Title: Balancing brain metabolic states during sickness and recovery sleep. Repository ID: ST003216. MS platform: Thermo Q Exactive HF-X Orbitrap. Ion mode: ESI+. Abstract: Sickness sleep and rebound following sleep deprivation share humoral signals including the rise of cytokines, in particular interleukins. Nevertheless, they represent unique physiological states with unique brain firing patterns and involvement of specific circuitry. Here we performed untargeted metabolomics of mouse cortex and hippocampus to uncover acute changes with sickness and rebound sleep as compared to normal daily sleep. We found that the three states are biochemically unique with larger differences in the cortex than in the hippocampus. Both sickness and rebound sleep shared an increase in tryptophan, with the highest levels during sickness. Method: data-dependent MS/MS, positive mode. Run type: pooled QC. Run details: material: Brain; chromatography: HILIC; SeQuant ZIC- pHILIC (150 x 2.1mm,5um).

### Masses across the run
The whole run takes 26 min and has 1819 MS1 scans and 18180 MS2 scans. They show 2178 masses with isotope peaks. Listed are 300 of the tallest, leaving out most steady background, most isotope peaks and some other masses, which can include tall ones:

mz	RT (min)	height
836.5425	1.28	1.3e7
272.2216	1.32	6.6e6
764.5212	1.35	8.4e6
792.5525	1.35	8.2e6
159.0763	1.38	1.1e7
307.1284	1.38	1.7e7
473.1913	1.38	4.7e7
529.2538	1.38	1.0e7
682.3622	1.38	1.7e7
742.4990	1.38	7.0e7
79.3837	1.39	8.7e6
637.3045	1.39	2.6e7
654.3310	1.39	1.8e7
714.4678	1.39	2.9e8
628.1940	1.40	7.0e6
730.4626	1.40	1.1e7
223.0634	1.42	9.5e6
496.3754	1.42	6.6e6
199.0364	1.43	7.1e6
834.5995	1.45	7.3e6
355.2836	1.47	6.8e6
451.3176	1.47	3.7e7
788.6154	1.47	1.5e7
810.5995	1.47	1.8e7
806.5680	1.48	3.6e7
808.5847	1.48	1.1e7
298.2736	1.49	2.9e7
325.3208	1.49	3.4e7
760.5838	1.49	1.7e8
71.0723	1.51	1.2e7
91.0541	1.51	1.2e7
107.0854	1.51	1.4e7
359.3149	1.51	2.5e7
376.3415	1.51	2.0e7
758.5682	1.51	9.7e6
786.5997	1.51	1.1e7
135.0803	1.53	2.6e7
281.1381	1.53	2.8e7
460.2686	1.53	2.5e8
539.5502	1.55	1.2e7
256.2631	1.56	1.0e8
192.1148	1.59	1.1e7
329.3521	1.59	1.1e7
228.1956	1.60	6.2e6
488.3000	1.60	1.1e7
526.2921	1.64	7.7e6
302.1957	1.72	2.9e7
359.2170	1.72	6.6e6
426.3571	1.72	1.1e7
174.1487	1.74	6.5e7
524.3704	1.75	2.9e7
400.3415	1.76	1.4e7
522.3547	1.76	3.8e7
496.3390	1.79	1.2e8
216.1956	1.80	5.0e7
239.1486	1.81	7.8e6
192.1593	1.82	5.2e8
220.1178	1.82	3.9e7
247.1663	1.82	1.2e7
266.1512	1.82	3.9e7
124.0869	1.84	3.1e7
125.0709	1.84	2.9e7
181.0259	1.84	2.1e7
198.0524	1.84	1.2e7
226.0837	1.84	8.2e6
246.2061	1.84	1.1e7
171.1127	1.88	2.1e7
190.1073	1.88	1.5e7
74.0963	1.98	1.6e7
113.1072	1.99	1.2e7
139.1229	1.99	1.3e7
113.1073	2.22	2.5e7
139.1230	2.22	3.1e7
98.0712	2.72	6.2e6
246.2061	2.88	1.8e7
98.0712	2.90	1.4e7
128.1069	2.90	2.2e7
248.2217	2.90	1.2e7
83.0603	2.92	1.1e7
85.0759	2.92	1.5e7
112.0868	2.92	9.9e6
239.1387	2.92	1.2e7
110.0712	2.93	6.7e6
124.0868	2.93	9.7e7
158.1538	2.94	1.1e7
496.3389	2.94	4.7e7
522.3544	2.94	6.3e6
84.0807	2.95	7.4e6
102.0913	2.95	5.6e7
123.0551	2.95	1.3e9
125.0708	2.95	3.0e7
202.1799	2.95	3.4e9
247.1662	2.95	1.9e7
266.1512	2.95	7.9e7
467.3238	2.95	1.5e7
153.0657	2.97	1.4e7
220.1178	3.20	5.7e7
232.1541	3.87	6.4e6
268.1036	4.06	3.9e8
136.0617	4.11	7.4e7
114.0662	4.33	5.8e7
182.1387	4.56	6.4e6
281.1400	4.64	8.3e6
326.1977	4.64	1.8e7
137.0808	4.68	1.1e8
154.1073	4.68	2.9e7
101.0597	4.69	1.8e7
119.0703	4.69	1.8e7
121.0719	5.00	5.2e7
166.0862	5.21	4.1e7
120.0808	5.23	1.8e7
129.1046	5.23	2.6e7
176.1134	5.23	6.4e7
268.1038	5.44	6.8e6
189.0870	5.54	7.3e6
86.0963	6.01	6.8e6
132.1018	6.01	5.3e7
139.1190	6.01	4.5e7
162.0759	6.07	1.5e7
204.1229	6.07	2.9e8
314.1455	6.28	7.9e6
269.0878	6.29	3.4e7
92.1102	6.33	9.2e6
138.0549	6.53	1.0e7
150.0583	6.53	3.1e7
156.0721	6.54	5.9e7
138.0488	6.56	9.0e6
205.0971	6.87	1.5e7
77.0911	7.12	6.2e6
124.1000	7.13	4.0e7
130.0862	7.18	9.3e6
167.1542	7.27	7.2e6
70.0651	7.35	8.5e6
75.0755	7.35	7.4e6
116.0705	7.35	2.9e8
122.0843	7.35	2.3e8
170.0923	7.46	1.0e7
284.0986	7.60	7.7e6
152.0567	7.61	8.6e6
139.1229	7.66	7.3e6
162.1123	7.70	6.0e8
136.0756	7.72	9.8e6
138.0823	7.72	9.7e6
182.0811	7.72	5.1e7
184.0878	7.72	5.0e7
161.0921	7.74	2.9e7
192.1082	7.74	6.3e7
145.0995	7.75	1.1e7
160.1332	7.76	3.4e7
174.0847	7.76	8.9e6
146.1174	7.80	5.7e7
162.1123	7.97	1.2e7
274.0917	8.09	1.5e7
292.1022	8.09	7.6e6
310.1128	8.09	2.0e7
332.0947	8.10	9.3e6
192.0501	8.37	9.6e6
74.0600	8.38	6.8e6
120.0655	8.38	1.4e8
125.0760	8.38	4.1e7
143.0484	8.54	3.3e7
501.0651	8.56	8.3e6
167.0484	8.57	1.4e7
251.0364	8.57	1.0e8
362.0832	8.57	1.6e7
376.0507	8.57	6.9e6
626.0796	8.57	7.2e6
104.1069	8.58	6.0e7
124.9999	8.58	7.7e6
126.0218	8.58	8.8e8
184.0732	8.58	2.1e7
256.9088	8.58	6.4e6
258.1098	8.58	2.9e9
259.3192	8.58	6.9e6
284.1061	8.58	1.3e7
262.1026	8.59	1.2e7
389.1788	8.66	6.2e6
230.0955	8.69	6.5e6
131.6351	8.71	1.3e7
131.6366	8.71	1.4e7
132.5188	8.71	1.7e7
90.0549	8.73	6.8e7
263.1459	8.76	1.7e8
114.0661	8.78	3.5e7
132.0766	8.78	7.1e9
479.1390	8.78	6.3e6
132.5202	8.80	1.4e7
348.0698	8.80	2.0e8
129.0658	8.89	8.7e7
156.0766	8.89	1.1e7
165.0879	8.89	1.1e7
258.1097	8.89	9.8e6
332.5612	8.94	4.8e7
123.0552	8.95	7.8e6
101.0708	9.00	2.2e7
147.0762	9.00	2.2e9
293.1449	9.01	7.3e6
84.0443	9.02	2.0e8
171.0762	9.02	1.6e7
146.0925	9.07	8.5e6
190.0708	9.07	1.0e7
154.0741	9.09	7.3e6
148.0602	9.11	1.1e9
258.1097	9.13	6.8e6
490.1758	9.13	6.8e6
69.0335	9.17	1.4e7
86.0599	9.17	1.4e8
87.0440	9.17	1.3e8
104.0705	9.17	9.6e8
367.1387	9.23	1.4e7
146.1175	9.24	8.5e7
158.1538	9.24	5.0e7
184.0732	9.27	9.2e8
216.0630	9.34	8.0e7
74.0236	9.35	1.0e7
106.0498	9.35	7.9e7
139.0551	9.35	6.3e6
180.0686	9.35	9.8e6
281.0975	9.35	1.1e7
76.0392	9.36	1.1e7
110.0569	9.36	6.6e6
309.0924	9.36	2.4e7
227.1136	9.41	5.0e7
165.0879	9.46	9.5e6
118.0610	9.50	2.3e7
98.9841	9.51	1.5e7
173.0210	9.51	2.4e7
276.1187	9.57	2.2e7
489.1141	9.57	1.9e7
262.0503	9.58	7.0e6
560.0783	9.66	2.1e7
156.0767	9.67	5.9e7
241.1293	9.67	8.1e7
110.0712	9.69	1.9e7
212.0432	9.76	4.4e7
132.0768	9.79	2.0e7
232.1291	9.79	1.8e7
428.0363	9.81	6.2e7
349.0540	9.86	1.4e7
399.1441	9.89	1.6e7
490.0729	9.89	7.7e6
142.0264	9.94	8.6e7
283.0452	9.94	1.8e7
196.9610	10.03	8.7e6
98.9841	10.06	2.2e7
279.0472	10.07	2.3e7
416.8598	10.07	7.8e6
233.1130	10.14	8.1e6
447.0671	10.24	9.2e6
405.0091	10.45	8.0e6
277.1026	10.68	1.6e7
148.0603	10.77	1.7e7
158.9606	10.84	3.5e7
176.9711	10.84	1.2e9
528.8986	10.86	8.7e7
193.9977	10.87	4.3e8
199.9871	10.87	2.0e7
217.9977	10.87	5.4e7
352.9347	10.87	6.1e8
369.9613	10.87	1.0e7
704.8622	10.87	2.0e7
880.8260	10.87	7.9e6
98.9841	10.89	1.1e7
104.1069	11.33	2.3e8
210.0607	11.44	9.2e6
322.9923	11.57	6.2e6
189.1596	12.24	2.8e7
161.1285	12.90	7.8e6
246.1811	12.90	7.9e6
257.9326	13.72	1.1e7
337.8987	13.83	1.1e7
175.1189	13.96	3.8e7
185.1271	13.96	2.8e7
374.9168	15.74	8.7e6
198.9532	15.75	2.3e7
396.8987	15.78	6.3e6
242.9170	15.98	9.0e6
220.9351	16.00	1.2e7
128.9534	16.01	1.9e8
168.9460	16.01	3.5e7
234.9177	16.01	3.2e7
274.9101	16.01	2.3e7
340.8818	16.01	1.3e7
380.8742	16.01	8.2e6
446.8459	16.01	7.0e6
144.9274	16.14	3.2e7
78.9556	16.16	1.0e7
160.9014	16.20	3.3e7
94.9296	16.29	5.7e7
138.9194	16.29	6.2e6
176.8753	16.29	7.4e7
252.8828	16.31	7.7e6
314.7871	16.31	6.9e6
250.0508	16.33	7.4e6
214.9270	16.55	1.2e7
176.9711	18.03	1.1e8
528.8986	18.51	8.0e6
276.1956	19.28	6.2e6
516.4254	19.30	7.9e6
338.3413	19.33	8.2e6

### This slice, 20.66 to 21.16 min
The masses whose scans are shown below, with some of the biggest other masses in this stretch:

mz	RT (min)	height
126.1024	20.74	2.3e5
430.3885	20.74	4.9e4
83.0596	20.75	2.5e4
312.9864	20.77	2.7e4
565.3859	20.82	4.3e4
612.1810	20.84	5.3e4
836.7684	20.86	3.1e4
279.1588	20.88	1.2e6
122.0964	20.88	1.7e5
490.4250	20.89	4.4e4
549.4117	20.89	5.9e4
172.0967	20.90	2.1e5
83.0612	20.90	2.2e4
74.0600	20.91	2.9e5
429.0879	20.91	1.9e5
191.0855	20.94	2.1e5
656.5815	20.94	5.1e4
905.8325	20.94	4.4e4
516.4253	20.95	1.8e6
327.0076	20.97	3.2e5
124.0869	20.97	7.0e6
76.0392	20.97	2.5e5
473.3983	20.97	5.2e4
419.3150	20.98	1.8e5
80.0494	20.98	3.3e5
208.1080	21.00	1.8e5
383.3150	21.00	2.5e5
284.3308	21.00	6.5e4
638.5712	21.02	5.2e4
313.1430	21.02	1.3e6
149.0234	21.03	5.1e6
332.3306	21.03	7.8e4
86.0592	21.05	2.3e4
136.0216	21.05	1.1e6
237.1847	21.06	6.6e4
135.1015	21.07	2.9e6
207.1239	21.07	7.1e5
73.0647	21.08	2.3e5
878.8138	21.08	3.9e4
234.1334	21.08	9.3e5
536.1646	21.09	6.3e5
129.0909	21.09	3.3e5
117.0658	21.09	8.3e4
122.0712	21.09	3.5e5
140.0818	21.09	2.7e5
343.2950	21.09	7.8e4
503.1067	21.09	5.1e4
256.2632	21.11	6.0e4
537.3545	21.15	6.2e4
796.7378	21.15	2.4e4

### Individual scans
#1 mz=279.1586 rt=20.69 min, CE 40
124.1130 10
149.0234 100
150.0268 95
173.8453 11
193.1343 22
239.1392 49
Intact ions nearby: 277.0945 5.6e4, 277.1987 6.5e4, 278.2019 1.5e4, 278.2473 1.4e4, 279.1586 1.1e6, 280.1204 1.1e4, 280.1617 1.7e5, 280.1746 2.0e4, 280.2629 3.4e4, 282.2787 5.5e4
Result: Tentatively Dibutyl phthalate, CCCCOC(=O)c1ccccc1C(=O)OCCCC or a related isomer (C16H22O4, [M+H]+). Some main peaks are unassigned, so the spectrum may be mixed.

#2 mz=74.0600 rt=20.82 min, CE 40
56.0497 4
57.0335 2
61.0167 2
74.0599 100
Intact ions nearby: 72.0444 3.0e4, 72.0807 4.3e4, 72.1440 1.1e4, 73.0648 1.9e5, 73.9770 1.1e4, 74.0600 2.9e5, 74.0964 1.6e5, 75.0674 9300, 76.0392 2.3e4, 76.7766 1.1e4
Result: Likely formula C3H7NO ([M+H]+, ion C3H8NO+).
Fragment ions:
74.0599: C3H8NO+ precursor
57.0335: C3H5O+ (loss of NH3)
56.0497: C3H6N+ (loss of H2O)
Chance of each structure for C3H7NO [M+H]+:
0.18 Propanamide, CCC(N)=O
0.10 2-aminoprop-2-en-1-ol, C=C(N)CO
0.09 Aminoacetone, CC(=O)CN
0.09 N-Methylacetamide, CNC(C)=O
0.54 none of these

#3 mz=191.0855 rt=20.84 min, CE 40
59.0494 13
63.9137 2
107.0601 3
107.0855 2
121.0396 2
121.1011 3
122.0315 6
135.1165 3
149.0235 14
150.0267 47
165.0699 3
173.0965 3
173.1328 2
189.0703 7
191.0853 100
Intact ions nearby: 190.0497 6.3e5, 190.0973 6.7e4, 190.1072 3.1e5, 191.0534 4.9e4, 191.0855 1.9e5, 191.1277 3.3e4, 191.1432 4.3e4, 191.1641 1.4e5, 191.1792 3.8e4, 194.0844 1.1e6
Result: Low-mass fragments fit 59.0494 C3H7O+. The spectrum may be mixed.

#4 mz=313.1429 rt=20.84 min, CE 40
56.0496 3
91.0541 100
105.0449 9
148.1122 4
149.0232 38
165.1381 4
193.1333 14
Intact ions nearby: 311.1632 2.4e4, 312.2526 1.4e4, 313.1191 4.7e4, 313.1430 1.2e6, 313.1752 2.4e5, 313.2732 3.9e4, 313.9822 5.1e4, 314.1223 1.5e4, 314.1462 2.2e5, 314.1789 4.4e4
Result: Low-mass fragments fit 105.0449 C6H5N2+, 91.0541 C7H7+.

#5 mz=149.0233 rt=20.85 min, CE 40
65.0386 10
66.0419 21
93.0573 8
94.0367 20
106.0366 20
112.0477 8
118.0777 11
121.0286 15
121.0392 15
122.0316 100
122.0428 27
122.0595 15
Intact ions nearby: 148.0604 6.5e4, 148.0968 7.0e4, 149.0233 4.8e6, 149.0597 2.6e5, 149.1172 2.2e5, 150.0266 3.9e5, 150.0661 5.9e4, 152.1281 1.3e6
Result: Ion formula probably C8H5O3+. Some main peaks are unassigned, so the spectrum may be mixed.

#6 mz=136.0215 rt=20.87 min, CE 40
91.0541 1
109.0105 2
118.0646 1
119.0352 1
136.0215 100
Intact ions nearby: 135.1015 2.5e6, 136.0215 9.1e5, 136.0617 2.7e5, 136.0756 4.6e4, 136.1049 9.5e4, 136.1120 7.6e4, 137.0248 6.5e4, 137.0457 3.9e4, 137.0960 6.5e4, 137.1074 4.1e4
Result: Ion formula probably C7H6NS+.

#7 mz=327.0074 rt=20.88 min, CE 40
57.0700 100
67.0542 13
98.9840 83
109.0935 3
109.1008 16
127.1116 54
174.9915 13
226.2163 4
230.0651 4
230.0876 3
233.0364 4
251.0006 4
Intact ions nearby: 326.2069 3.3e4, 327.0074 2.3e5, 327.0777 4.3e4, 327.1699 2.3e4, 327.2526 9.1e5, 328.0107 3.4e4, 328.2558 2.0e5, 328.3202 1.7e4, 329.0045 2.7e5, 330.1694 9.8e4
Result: Ion formula probably C9H19Cl3O4P+. The spectrum may be mixed.
Fragment ions:
127.1116: C8H15O+
109.1008: C8H13+
67.0542: C5H7+
57.0700: C4H9+

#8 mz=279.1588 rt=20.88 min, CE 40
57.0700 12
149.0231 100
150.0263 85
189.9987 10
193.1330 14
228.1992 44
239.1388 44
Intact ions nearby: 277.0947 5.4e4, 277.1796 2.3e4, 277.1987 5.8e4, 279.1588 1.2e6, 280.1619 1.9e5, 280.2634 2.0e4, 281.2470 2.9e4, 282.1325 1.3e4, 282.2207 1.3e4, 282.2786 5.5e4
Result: Likely formula C16H22O4 ([M+H]+, ion C16H23O4+). Some main peaks are unassigned, so the spectrum may be mixed.

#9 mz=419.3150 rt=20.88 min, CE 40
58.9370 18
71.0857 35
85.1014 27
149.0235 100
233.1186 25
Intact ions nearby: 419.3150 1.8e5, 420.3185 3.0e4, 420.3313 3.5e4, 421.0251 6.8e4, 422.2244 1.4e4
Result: Likely formula C26H42O4 ([M+H]+, ion C26H43O4+).
Fragment ions:
149.0235: C8H5O3+
85.1014: C6H13+
71.0857: C5H11+

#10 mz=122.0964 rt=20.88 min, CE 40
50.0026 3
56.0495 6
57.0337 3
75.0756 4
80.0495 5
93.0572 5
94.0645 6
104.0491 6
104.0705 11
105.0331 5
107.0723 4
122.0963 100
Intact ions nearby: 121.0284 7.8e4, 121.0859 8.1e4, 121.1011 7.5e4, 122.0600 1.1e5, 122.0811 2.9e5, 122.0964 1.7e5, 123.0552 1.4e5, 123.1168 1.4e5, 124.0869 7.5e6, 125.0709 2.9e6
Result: Likely formula C8H11N ([M+H]+, ion C8H12N+). The spectrum may be mixed.

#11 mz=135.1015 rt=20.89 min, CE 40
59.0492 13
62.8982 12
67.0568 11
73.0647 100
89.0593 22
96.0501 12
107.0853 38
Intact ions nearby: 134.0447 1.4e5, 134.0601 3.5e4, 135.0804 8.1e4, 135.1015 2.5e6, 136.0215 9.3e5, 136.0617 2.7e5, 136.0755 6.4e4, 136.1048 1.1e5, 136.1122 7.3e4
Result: Tentatively 2-(2-Ethoxyethoxy)ethanol, CCOCCOCCO or a related isomer (C6H14O3, [M+H]+).
Fragment ions:
89.0593: C4H9O2+ (loss of C2H6O)
73.0647: C4H9O+ (loss of C2H6O2)
59.0492: C3H7O+ (loss of C3H8O2)
Chance of each structure for C6H14O3 [M+H]+:
0.45 2-(2-Ethoxyethoxy)ethanol, CCOCCOCCO
0.55 none of these

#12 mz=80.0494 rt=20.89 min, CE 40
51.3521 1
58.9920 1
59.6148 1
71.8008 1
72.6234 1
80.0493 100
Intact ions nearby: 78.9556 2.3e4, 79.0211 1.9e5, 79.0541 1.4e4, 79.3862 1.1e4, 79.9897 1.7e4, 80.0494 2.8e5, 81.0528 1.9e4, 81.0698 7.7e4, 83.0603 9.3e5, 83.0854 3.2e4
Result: Ion formula C5H6N+; adduct and structure open. This scan alone may not settle the call.

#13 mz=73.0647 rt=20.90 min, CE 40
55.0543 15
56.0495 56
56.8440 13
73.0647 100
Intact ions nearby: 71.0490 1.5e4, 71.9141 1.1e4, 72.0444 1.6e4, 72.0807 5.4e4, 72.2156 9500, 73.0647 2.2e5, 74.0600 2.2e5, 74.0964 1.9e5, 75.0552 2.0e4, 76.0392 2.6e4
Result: Ion formula C4H9O+; adduct and structure open. May be an in-source fragment.

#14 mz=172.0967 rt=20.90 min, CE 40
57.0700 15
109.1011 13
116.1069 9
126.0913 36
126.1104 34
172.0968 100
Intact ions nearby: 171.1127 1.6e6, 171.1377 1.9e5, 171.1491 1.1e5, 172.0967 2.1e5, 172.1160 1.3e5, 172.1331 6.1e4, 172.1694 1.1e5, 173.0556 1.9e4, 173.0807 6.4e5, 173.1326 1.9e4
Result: Likely formula C8H13NO3 ([M+H]+, ion C8H14NO3+). The spectrum may be mixed.
Fragment ions:
172.0968: C8H14NO3+ precursor
126.0913: C7H12NO+ (loss of CH2O2)
116.1069: C6H14NO+ (loss of C2O2)
57.0700: C4H9+
Chance of each structure for C8H13NO3 [M+H]+:
0.30 Levetiracetam acid, CCC(C(=O)O)N1CCCC1=O
0.70 none of these

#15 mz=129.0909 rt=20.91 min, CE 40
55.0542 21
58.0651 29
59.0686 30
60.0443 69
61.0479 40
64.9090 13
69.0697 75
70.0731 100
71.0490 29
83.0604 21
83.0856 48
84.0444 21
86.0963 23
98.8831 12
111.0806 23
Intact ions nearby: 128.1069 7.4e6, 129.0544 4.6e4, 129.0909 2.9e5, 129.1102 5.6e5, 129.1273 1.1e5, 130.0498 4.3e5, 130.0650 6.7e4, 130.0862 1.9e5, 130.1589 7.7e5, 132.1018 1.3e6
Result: Losses from the precursor: CH2O2 to 83.0856, C2H4O2 to 69.0697. Low-mass fragments fit 111.0806 C7H11O+, 84.0444 C4H6NO+, 83.0856 C6H11+, 83.0604 C4H7N2+, 71.0490 C4H7O+, 69.0697 C5H9+, 60.0443 C2H6NO+, 58.0651 C3H8N+, 55.0542 C4H7+. The spectrum may be mixed.

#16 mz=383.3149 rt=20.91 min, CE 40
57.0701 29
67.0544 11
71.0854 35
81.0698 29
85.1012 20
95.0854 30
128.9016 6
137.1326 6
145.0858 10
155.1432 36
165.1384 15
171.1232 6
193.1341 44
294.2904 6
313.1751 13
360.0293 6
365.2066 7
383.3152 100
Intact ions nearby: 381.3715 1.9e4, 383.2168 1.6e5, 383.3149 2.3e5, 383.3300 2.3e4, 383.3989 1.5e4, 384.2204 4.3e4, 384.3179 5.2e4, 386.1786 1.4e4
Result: Ion formula probably C23H43O4+. May be an in-source fragment.
Fragment ions:
383.3152: C23H43O4+ precursor
155.1432: C10H19O+
145.0858: C7H13O3+
137.1326: C10H17+
95.0854: C7H11+
85.1012: C6H13+
81.0698: C6H9+
71.0854: C5H11+
67.0544: C5H7+
57.0701: C4H9+

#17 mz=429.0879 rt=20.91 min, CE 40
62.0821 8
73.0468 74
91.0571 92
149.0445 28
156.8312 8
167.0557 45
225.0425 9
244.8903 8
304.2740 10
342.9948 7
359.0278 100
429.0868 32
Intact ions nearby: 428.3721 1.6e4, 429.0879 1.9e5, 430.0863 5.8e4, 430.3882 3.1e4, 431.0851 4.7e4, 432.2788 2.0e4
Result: Likely siloxane background ion.

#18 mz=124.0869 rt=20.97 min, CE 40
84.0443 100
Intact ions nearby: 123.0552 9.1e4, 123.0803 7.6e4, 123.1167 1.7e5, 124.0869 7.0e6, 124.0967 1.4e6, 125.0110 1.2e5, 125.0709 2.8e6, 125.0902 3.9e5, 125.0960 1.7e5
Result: Ion formula probably C6H10N3+. Some main peaks are unassigned, so the spectrum may be mixed.

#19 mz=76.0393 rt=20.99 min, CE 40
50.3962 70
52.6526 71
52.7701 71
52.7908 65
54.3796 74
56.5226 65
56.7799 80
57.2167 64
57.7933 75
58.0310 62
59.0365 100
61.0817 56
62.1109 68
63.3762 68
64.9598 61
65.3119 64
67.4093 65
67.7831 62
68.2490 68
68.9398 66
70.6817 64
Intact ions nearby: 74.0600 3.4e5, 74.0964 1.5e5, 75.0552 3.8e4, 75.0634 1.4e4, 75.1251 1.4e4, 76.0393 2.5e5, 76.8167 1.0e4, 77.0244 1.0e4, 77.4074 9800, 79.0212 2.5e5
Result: Likely formula C2H5NO2 ([M+H]+, ion C2H6NO2+). Some main peaks are unassigned, so the spectrum may be mixed.

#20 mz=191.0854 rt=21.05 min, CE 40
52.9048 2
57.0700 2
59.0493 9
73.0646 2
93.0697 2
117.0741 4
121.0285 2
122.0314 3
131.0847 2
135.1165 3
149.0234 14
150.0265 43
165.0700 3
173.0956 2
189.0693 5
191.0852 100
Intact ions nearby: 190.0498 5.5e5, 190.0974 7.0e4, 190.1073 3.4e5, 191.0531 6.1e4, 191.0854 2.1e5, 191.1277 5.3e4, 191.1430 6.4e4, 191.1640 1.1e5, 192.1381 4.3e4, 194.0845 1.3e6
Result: Low-mass fragments fit 165.0700 C13H9+, 59.0493 C3H7O+, 57.0700 C4H9+. The spectrum may be mixed.

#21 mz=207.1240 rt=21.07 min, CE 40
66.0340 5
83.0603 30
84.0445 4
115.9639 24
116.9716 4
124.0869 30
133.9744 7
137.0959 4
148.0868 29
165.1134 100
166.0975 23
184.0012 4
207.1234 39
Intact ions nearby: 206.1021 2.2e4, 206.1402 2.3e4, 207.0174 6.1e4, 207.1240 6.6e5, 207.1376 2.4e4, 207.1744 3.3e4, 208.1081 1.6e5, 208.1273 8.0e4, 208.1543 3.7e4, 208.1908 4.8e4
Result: Ion formula C10H15N4O+; adduct and structure open.
Fragment ions:
207.1234: C10H15N4O+ precursor
166.0975: C8H12N3O+ (loss of C2H3N)
165.1134: C8H13N4+ (loss of C2H2O)
148.0868: C8H10N3+ (loss of C2H5NO)
124.0869: C6H10N3+ (loss of C4H5NO)
83.0603: C4H7N2+
66.0340: C4H4N+

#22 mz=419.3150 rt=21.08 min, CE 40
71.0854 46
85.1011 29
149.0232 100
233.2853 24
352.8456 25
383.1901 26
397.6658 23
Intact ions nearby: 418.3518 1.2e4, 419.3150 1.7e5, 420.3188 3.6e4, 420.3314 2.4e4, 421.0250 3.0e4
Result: [M+H]+ of C26H42O4; probably Diisononyl phthalate, CC(C)CCCCCCOC(=O)c1ccccc1C(=O)OCCCCCCC(C)C or a near isomer.
Fragment ions:
149.0232: C8H5O3+
85.1011: C6H13+
71.0854: C5H11+
Chance of each structure for C26H42O4 [M+H]+:
0.20 Diisononyl phthalate, CC(C)CCCCCCOC(=O)c1ccccc1C(=O)OCCCCCCC(C)C
0.09 Bis(3,5,5-trimethylhexyl) phthalate, CC(CCOC(=O)c1ccccc1C(=O)OCCC(C)CC(C)(C)C)CC(C)(C)C
0.05 bis(2,4-dimethylheptyl) benzene-1,2-dicarboxylate, CCCC(C)CC(C)COC(=O)c1ccccc1C(=O)OCC(C)CC(C)CCC
0.04 Dinonyl phthalate, CCCCCCCCCOC(=O)c1ccccc1C(=O)OCCCCCCCCC
0.62 none of these

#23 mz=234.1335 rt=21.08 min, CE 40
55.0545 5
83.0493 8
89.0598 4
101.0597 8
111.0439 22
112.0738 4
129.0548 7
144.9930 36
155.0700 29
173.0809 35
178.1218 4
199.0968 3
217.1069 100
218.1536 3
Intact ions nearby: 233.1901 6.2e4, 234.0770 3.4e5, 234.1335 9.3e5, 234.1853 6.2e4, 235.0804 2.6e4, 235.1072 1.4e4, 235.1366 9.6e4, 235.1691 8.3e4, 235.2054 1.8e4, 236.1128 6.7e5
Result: Ion formula C10H20NO5+; adduct and structure open.
Fragment ions:
217.1069: C10H17O5+ (loss of NH3)
173.0809: C8H13O4+ (loss of C2H7NO)
155.0700: C8H11O3+
129.0548: C6H9O3+
111.0439: C6H7O2+
101.0597: C5H9O2+
83.0493: C5H7O+
55.0545: C4H7+

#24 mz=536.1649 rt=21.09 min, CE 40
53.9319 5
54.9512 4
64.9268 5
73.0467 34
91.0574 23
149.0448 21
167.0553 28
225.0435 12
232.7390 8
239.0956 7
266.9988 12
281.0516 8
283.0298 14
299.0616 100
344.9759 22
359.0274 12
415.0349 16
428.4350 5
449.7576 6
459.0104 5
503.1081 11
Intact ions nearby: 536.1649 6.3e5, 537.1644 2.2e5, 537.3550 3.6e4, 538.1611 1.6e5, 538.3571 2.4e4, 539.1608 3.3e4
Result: Likely siloxane background ion.

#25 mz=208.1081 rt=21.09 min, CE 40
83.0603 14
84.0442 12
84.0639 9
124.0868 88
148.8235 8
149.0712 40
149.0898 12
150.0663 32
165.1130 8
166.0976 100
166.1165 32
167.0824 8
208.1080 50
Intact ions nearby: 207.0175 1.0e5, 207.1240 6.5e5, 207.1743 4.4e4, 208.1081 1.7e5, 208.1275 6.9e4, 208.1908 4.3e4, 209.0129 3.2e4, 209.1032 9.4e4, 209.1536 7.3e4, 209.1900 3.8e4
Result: Ion formula C10H14N3O2+; adduct and structure open.
Fragment ions:
208.1080: C10H14N3O2+ precursor
166.0976: C8H12N3O+ (loss of C2H2O)
150.0663: C7H8N3O+ (loss of C3H6O)
149.0712: C8H9N2O+ (loss of C2H5NO)
124.0868: C6H10N3+ (loss of C4H4O2)
84.0442: C4H6NO+
83.0603: C4H7N2+

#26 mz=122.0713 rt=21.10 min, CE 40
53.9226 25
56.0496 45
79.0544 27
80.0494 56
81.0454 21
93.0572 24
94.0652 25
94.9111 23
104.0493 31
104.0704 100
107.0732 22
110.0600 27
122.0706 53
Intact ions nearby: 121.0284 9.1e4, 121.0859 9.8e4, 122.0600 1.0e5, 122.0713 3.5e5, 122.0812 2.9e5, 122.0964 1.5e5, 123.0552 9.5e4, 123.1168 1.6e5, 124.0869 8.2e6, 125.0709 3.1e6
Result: Ion formula probably C6H8N3+. The call may need more than this one scan. The spectrum may be mixed.

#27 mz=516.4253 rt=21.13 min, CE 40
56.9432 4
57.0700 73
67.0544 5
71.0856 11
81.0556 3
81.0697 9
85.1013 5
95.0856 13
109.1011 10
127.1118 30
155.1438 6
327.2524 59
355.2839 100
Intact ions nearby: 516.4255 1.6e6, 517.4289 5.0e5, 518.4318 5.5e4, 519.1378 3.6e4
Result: Likely formula C29H54O6 ([M+NH4]+, ion C29H58NO6+). Likely class: Glycerolipids.
Fragment ions:
355.2839: C21H39O4+
327.2524: C19H35O4+
155.1438: C10H19O+
127.1118: C8H15O+
109.1011: C8H13+
95.0856: C7H11+
85.1013: C6H13+
81.0697: C6H9+
71.0856: C5H11+
67.0544: C5H7+
57.0700: C4H9+

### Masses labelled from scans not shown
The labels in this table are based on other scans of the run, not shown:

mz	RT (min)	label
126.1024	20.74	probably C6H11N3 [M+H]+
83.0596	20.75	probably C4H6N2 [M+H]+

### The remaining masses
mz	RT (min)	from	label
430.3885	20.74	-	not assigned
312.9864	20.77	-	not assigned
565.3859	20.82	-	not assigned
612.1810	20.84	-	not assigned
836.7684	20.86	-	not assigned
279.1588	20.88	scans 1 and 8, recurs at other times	tentatively Dibutyl phthalate or an isomer, C16H22O4 [M+H]+ (the spectrum may be mixed), usually a lab contaminant (perhaps background, or a peak's tail)
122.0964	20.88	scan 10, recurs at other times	probably C8H11N [M+H]+ (the spectrum may be mixed) (perhaps background, or a peak's tail)
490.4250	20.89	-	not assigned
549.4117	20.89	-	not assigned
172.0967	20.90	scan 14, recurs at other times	probably C8H13NO3 [M+H]+ (the spectrum may be mixed) (perhaps background, or a peak's tail)
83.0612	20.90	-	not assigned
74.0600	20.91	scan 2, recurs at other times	probably C3H7NO [M+H]+ (perhaps background, or a peak's tail)
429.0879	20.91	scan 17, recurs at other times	probably a siloxane background ion (perhaps background, or a peak's tail)
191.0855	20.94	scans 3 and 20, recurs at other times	not assigned (perhaps background, or a peak's tail)
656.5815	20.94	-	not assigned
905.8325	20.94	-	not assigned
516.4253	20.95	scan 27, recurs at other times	probably C29H54O6 [M+NH4]+ (perhaps background, or a peak's tail)
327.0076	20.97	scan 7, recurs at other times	tentatively C9H19Cl3O4P+ (the spectrum may be mixed) (perhaps background, or a peak's tail)
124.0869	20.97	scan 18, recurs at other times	tentatively C6H10N3+ (the spectrum may be mixed) (perhaps background, or a peak's tail)
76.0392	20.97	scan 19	probably C2H5NO2 [M+H]+ (the spectrum may be mixed)
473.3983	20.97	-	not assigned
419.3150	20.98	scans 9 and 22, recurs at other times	likely Diisononyl phthalate or an isomer, C26H42O4 [M+H]+, usually a lab contaminant (perhaps background, or a peak's tail)
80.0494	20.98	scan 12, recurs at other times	probably C5H6N+ (perhaps background, or a peak's tail)
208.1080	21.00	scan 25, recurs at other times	C10H14N3O2+ (perhaps background, or a peak's tail)
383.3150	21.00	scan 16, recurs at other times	tentatively C23H43O4+ (perhaps background, or a peak's tail)
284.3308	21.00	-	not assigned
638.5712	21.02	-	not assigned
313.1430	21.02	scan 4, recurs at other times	not assigned (perhaps background, or a peak's tail)
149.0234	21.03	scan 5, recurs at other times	tentatively C8H5O3+ (the spectrum may be mixed) (perhaps background, or a peak's tail)
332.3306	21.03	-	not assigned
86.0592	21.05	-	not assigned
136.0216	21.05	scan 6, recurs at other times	tentatively C7H6NS+ (perhaps background, or a peak's tail)
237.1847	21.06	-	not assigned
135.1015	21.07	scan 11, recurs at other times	tentatively 2-(2-Ethoxyethoxy)ethanol or an isomer, C6H14O3 [M+H]+, usually a lab contaminant (perhaps background, or a peak's tail)
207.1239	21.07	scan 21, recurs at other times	C10H15N4O+ (perhaps background, or a peak's tail)
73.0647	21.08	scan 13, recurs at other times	probably C4H9O+ (perhaps background, or a peak's tail)
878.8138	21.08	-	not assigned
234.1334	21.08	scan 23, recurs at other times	C10H20NO5+ (perhaps background, or a peak's tail)
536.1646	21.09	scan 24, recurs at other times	probably a siloxane background ion (perhaps background, or a peak's tail)
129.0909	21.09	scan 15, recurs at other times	not assigned (perhaps background, or a peak's tail)
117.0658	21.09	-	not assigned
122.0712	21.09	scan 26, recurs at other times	tentatively C6H8N3+ (the spectrum may be mixed) (perhaps background, or a peak's tail)
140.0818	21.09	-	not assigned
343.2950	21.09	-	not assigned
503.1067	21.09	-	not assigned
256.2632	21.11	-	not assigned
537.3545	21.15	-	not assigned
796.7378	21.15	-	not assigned